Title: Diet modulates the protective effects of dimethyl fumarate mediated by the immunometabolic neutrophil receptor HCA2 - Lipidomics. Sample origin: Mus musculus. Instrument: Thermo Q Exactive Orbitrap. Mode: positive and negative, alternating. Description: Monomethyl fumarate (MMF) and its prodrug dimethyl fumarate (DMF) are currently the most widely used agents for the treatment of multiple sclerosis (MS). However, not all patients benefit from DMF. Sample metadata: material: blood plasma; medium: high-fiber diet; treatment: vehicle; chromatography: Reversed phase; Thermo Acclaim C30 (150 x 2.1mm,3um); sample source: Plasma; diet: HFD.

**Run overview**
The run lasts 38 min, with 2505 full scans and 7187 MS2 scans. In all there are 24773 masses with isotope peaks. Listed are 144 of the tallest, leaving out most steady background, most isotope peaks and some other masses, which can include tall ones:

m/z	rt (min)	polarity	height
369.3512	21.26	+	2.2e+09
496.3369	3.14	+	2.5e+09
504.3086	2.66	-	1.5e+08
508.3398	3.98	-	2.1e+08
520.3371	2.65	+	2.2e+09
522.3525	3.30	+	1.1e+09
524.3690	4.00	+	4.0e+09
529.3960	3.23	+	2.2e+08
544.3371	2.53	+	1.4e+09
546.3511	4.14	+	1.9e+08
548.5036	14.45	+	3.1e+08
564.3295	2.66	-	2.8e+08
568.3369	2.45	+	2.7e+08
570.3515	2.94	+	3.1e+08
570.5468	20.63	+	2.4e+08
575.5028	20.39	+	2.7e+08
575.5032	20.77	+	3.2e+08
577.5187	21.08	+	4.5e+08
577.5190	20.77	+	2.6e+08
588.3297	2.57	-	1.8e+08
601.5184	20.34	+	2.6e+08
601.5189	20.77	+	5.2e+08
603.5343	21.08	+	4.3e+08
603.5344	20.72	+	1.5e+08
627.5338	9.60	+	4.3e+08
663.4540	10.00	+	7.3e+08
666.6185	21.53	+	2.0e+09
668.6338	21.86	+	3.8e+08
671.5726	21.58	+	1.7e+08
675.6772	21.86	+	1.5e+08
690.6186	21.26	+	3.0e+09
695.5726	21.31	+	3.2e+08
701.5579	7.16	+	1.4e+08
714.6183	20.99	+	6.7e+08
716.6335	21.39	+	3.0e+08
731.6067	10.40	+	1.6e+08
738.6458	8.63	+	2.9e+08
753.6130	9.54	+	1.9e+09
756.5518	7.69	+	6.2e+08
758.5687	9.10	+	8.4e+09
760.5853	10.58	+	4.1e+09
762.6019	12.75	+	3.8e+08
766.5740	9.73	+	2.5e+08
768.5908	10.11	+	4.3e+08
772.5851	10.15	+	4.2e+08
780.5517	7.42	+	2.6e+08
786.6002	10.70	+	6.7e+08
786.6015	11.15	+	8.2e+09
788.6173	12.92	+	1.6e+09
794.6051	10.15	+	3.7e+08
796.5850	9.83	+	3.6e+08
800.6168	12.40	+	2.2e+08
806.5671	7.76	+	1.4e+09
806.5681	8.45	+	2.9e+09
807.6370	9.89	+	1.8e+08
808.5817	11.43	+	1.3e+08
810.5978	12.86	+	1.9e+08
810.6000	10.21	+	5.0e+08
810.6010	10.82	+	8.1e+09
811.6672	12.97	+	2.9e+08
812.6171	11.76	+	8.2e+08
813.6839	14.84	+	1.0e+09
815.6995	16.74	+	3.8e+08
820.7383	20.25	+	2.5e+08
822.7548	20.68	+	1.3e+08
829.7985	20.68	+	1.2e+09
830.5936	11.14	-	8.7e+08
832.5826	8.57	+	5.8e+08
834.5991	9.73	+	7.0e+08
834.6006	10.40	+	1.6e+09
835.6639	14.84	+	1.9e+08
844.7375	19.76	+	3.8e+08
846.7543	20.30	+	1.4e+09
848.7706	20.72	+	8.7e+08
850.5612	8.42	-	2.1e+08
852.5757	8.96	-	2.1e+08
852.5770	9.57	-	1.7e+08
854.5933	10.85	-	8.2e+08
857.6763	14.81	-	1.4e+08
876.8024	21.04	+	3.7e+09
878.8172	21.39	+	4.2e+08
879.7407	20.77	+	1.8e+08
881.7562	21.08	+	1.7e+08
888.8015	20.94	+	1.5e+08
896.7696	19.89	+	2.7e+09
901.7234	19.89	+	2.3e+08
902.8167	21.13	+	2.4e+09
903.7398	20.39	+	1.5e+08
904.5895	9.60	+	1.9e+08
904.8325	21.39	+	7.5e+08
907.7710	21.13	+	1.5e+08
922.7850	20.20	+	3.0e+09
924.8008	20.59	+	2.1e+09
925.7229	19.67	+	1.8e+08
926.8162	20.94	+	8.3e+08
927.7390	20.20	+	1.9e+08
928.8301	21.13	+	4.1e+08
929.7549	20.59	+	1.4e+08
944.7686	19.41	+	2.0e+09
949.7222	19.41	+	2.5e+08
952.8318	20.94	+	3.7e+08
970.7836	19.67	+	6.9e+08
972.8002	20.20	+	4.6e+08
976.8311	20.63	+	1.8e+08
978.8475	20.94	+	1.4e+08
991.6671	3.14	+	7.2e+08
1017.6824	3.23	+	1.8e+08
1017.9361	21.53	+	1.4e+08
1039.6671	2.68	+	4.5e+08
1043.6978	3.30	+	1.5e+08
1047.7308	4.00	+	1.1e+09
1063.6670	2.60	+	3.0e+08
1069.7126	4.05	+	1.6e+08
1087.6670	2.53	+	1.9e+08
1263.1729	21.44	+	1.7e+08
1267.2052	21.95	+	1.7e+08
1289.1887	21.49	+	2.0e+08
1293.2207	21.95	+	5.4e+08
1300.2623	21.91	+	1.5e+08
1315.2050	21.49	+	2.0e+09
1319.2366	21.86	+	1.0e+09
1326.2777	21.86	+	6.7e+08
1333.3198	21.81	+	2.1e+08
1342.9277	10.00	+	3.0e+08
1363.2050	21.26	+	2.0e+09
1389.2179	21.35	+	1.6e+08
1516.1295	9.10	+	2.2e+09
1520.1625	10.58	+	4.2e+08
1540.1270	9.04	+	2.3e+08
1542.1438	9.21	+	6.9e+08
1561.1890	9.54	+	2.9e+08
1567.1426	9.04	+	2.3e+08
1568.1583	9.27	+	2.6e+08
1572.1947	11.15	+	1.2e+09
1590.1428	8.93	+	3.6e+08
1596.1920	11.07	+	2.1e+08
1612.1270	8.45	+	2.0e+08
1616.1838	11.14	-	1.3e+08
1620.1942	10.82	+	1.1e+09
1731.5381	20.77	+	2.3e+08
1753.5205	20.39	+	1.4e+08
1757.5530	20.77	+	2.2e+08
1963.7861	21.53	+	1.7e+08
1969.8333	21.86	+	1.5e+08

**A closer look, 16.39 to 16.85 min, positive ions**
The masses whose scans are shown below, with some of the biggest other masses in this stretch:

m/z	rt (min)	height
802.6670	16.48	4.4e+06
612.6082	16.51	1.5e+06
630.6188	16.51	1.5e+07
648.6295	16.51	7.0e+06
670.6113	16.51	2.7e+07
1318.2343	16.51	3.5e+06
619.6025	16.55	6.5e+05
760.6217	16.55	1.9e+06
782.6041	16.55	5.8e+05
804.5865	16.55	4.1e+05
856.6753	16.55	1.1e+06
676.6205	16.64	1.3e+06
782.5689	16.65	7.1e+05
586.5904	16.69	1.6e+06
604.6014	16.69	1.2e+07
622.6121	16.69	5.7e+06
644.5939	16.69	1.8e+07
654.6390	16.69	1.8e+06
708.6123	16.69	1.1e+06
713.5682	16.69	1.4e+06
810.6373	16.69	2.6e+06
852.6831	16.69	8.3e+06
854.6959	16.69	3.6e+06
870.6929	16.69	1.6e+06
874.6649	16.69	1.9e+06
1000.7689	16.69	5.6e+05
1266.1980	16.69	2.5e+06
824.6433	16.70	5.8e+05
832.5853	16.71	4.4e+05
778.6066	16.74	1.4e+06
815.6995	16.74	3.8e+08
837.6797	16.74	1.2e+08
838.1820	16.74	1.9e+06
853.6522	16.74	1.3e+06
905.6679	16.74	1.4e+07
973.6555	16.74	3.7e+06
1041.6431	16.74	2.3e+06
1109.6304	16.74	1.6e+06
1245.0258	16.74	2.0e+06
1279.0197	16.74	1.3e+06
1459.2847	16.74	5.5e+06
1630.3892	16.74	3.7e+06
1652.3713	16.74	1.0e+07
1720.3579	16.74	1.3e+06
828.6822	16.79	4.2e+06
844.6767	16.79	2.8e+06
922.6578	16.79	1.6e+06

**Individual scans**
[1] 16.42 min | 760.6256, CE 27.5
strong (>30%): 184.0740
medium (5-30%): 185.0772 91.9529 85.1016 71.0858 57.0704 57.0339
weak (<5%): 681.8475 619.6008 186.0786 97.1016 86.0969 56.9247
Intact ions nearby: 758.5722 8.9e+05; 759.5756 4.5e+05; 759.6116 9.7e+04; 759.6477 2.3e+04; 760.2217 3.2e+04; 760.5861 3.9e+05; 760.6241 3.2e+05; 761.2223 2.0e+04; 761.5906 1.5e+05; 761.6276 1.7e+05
Probably PC O-35:1, C43H86NO7P, as [M+H]+. This scan alone may not settle the call. Estimated probability 0.83. The spectrum may be mixed.
Annotated peaks: 619.6008 = C41H79O3+; 184.0740 = C5H15NO4P+; 85.1016 = C6H13+; 71.0858 = C5H11+; 57.0704 = C4H9+; 57.0339 = C3H5O+

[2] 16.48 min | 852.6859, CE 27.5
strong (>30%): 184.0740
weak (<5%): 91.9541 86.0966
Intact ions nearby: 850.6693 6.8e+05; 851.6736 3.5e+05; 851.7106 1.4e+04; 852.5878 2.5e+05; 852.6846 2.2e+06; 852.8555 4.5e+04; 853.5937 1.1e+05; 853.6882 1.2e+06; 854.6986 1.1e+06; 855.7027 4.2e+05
Probably PC O-42:4, C50H94NO7P, as [M+H]+. Estimated probability 0.89.
Annotated peaks: 184.0740 = C5H15NO4P+

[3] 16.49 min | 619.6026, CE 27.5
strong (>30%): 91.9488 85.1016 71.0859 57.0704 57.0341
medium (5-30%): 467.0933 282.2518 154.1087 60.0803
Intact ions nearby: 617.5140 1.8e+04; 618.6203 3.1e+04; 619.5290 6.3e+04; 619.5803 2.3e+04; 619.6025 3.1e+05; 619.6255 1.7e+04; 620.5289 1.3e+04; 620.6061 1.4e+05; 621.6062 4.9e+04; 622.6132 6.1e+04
Small ions: 154.1087 C6H12N5+, 85.1016 C6H13+, 71.0859 C5H11+, 60.0803 C3H10N+, 57.0704 C4H9+, 57.0341 C3H5O+.

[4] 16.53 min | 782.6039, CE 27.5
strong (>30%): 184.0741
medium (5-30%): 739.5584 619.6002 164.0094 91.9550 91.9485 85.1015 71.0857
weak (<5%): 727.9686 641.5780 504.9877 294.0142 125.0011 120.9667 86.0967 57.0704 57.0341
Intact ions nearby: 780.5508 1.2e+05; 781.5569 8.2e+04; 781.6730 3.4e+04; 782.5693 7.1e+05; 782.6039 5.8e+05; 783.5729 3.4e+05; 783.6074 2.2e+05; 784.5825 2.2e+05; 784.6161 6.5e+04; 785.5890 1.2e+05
Comes out with scan 1, and the two masses fit one molecule, C43H86NO7P, as [M+H]+ there and [M+Na]+ here. The ion is then C43H86NNaO7P+.
Annotated peaks: 739.5584 = C41H81NaO7P+ loss of C2H5N; 164.0094 = C2H8NNaO4P+; 85.1015 = C6H13+; 71.0857 = C5H11+; 57.0704 = C4H9+

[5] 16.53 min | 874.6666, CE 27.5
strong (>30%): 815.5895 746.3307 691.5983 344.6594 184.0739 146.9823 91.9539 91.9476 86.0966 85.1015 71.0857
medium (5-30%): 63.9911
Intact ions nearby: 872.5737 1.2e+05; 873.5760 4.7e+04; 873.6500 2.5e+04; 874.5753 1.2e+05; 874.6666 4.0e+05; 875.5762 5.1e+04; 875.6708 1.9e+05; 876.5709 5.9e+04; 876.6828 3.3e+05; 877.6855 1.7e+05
Elutes with scan 2, and the two masses fit one molecule, C50H94NO7P, as [M+H]+ there and [M+Na]+ here. Probably PC O-42:4, C50H94NO7P, as [M+Na]+. Estimated probability 0.77.
Annotated peaks: 815.5895 = C47H85NaO7P+ loss of C3H9N; 146.9823 = C2H5NaO4P+; 86.0966 = C5H12N+; 85.1015 = C6H13+; 71.0857 = C5H11+

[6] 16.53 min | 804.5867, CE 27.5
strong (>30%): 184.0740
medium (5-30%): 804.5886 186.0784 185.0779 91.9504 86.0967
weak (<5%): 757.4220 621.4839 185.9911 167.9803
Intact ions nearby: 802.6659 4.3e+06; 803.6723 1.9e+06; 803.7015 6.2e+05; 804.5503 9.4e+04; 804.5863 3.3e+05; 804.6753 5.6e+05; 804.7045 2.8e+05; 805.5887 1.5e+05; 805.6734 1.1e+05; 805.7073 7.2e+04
Comes out with scan 1, and together they fit one molecule, C43H86NO7P, as [M+H]+ there and [M+2Na-H]+ here. Without that clue: Likely formula C47H82NO7P ([M+H]+, ion C47H83NO7P+). Estimated probability 0.90. Class: Glycerophospholipids. This scan alone may not settle the call. The spectrum may be mixed.
Annotated peaks: 804.5886 = C47H83NO7P+ (precursor); 184.0740 = C5H15NO4P+; 86.0967 = C5H12N+

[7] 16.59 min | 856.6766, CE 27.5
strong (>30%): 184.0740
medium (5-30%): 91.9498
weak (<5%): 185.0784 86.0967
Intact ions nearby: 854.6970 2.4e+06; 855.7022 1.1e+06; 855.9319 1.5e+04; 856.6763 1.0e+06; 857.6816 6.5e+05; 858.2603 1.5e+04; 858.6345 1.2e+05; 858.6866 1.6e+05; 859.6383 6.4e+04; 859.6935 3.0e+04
Ion formula probably C49H95NO8P+. Estimated probability 0.79.
Annotated peaks: 184.0740 = C5H15NO4P+

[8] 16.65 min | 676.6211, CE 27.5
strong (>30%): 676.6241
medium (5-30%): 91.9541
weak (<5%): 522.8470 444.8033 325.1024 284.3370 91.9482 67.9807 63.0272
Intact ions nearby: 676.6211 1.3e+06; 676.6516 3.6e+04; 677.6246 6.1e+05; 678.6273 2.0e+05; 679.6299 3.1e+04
Ion formula C41H83NNaO4+; adduct and structure open. This ion alone may not settle the call.

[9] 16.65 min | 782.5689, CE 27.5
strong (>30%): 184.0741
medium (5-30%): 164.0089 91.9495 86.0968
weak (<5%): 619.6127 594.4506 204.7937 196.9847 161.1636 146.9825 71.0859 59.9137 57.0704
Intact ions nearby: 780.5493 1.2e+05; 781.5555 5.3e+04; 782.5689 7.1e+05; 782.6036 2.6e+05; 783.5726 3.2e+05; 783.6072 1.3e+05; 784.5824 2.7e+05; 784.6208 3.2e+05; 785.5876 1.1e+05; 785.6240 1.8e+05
Ion formula probably C44H81NO8P+. Estimated probability 0.57. Class: Glycerophospholipids.
Annotated peaks: 184.0741 = C5H15NO4P+; 86.0968 = C5H12N+

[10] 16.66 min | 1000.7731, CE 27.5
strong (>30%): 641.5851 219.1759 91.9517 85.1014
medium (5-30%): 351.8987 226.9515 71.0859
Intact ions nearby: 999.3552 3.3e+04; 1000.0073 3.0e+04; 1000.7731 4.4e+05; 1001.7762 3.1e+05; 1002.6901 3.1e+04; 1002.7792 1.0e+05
Small ions: 85.1014 C6H13+, 71.0859 C5H11+.

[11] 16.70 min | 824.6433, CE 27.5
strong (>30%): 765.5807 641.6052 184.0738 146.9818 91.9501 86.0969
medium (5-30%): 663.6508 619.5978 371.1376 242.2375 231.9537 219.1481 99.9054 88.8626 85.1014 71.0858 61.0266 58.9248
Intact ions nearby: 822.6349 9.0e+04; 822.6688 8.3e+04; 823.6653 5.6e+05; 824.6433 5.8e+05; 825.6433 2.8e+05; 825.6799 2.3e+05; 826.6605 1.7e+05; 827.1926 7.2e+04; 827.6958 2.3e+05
Small ions: 86.0969 C5H12N+, 85.1014 C6H13+, 71.0858 C5H11+.

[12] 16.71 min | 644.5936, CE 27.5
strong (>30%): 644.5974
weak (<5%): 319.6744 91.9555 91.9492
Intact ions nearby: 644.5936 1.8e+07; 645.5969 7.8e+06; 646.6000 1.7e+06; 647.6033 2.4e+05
Ion formula probably C40H79NNaO3+. This ion alone may not settle the call.

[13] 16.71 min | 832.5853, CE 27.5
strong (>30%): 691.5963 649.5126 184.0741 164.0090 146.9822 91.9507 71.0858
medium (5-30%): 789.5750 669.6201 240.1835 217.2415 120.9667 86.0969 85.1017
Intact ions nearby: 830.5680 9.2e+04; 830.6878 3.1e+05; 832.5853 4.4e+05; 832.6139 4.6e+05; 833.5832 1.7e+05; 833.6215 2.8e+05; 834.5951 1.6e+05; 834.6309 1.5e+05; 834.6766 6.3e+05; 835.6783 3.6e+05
Ion formula probably C48H83NO8P+. The spectrum may be mixed.

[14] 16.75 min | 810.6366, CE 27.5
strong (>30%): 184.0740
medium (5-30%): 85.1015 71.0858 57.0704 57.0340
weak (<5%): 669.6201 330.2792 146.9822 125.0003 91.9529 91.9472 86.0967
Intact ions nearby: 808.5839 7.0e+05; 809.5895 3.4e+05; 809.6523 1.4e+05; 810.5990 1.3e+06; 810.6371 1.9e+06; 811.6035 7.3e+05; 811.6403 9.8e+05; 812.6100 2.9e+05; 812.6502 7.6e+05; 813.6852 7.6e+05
Ion formula probably C47H89NO7P+. Estimated probability 0.72. Class: Glycerophospholipids.
Annotated peaks: 184.0740 = C5H15NO4P+; 86.0967 = C5H12N+; 85.1015 = C6H13+; 71.0858 = C5H11+; 57.0704 = C4H9+; 57.0340 = C3H5O+

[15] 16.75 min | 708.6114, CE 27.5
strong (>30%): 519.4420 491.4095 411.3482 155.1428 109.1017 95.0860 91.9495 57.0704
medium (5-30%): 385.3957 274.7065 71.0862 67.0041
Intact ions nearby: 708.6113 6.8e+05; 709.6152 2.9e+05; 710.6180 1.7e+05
triacylglycerol; TG 40:2; C43H78O6; [M+NH4]+.
Annotated peaks: 519.4420 = C33H59O4+; 491.4095 = C31H55O4+; 411.3482 = C25H47O4+; 155.1428 = C10H19O+; 109.1017 = C8H13+; 95.0860 = C7H11+; 71.0862 = C5H11+; 57.0704 = C4H9+

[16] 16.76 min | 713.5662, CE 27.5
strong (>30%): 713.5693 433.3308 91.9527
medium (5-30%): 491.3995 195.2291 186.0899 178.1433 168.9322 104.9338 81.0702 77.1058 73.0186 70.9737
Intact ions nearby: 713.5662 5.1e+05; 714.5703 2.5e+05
Elutes with scan 15, and the two masses fit one molecule, C43H78O6, as [M+NH4]+ there and [M+Na]+ here. That would make the ion C43H78NaO6+.

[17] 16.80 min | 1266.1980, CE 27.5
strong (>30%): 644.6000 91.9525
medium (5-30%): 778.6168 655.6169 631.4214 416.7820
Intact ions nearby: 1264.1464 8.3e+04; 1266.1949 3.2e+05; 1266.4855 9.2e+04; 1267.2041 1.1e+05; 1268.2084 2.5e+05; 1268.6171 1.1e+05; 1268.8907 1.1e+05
Appears at about the same time as scan 12, and together they fit one molecule, C40H79NO3, as [M+Na]+ there and [2M+Na]+ here. That would make the ion C80H158N2NaO6+.

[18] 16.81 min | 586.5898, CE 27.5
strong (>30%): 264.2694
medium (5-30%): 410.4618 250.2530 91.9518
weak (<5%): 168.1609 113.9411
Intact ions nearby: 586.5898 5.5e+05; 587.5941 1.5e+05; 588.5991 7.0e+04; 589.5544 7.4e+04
A weak lead: Cer 40:1;O2, C40H79NO3, [M+H-2H2O]+. Estimated probability 0.60.
Annotated peaks: 264.2694 = C18H34N+; 250.2530 = C17H32N+

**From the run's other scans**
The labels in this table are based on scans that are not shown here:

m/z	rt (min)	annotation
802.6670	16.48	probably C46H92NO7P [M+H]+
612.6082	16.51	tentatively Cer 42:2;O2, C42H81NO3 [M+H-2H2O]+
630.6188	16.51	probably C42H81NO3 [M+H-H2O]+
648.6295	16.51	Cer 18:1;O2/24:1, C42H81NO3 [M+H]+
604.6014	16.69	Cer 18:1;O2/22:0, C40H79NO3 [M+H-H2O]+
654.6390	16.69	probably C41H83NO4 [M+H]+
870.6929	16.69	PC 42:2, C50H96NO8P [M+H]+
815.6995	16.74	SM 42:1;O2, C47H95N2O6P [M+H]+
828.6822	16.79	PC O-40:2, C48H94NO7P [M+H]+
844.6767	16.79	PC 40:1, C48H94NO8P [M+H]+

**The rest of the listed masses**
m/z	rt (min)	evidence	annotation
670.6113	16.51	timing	probably [M+Na]+ of the molecule that gives 648.6295 (Cer 18:1;O2/24:1)
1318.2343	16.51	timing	probably [2M+Na]+ of the molecule that gives 648.6295 (Cer 18:1;O2/24:1)
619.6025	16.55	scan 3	unknown
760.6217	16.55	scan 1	likely PC O-35:1, C43H86NO7P [M+H]+ (the spectrum may be mixed)
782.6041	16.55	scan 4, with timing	probably [M+Na]+ of the molecule that gives 760.6217 (likely PC O-35:1)
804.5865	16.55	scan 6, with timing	probably C47H82NO7P [M+H]+ (the spectrum may be mixed), though it may just be [M+2Na-H]+ of the molecule that gives 760.6217 (likely PC O-35:1)
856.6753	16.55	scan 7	tentatively C49H95NO8P+
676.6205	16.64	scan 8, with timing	probably [M+Na]+ of the molecule that gives 654.6390 (C41H83NO4)
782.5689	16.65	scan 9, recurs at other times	tentatively C44H81NO8P+ (perhaps background, or a peak's tail)
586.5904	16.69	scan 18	tentatively Cer 40:1;O2, C40H79NO3 [M+H-2H2O]+
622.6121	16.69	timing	probably [M+H]+ of the molecule that gives 604.6014 (Cer 18:1;O2/22:0)
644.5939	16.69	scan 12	tentatively C40H79NNaO3+
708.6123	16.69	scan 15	TG 40:2, C43H78O6 [M+NH4]+
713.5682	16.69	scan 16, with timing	probably [M+Na]+ of the molecule that gives 708.6123 (TG 40:2)
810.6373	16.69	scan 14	tentatively C47H89NO7P+
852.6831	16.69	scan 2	likely PC O-42:4, C50H94NO7P [M+H]+
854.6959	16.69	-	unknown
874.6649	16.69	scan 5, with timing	probably [M+Na]+ of the molecule that gives 852.6831 (likely PC O-42:4)
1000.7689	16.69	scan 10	unknown
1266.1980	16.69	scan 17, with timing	probably [2M+Na]+ of the molecule that gives 604.6014 (Cer 18:1;O2/22:0)
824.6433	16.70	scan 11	unknown
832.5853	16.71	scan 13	tentatively C48H83NO8P+ (the spectrum may be mixed)
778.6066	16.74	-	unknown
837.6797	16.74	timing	probably [M+Na]+ of the molecule that gives 815.6995 (SM 42:1;O2)
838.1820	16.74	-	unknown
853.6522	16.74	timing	probably [M+K]+ of the molecule that gives 815.6995 (SM 42:1;O2)
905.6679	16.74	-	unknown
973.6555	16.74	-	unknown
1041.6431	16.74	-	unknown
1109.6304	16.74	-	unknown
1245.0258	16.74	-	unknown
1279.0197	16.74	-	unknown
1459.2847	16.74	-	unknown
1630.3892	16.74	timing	probably [2M+H]+ of the molecule that gives 815.6995 (SM 42:1;O2)
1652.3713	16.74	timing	probably [2M+Na]+ of the molecule that gives 815.6995 (SM 42:1;O2)
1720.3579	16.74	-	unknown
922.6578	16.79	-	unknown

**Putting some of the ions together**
- At 16.51 min, 3 masses probably come from one molecule, Cer 18:1;O2/24:1 (C42H81NO3): 648.6295 [M+H]+, 670.6113 [M+Na]+ and 1318.2343 [2M+Na]+.
- At 16.55 min, 2 masses probably come from one molecule, likely PC O-35:1 (C43H86NO7P): 760.6217 [M+H]+ and 782.6041 [M+Na]+.
- At 16.69 min, 2 masses probably come from one molecule, likely PC O-42:4 (C50H94NO7P): 852.6831 [M+H]+ and 874.6649 [M+Na]+.
- At 16.69 min, 2 masses probably come from one molecule, TG 40:2 (C43H78O6): 708.6123 [M+NH4]+ and 713.5682 [M+Na]+.
- At 16.69 min, 3 masses probably come from one molecule, Cer 18:1;O2/22:0 (C40H79NO3): 604.6014 [M+H-H2O]+, 622.6121 [M+H]+ and 1266.1980 [2M+Na]+.
- At 16.69 min, 2 masses probably come from one molecule, C41H83NO4: 654.6390 [M+H]+ and 676.6205 [M+Na]+.
- At 16.74 min, 5 masses probably come from one molecule, SM 42:1;O2 (C47H95N2O6P): 815.6995 [M+H]+, 837.6797 [M+Na]+, 853.6522 [M+K]+, 1630.3892 [2M+H]+ and 1652.3713 [2M+Na]+.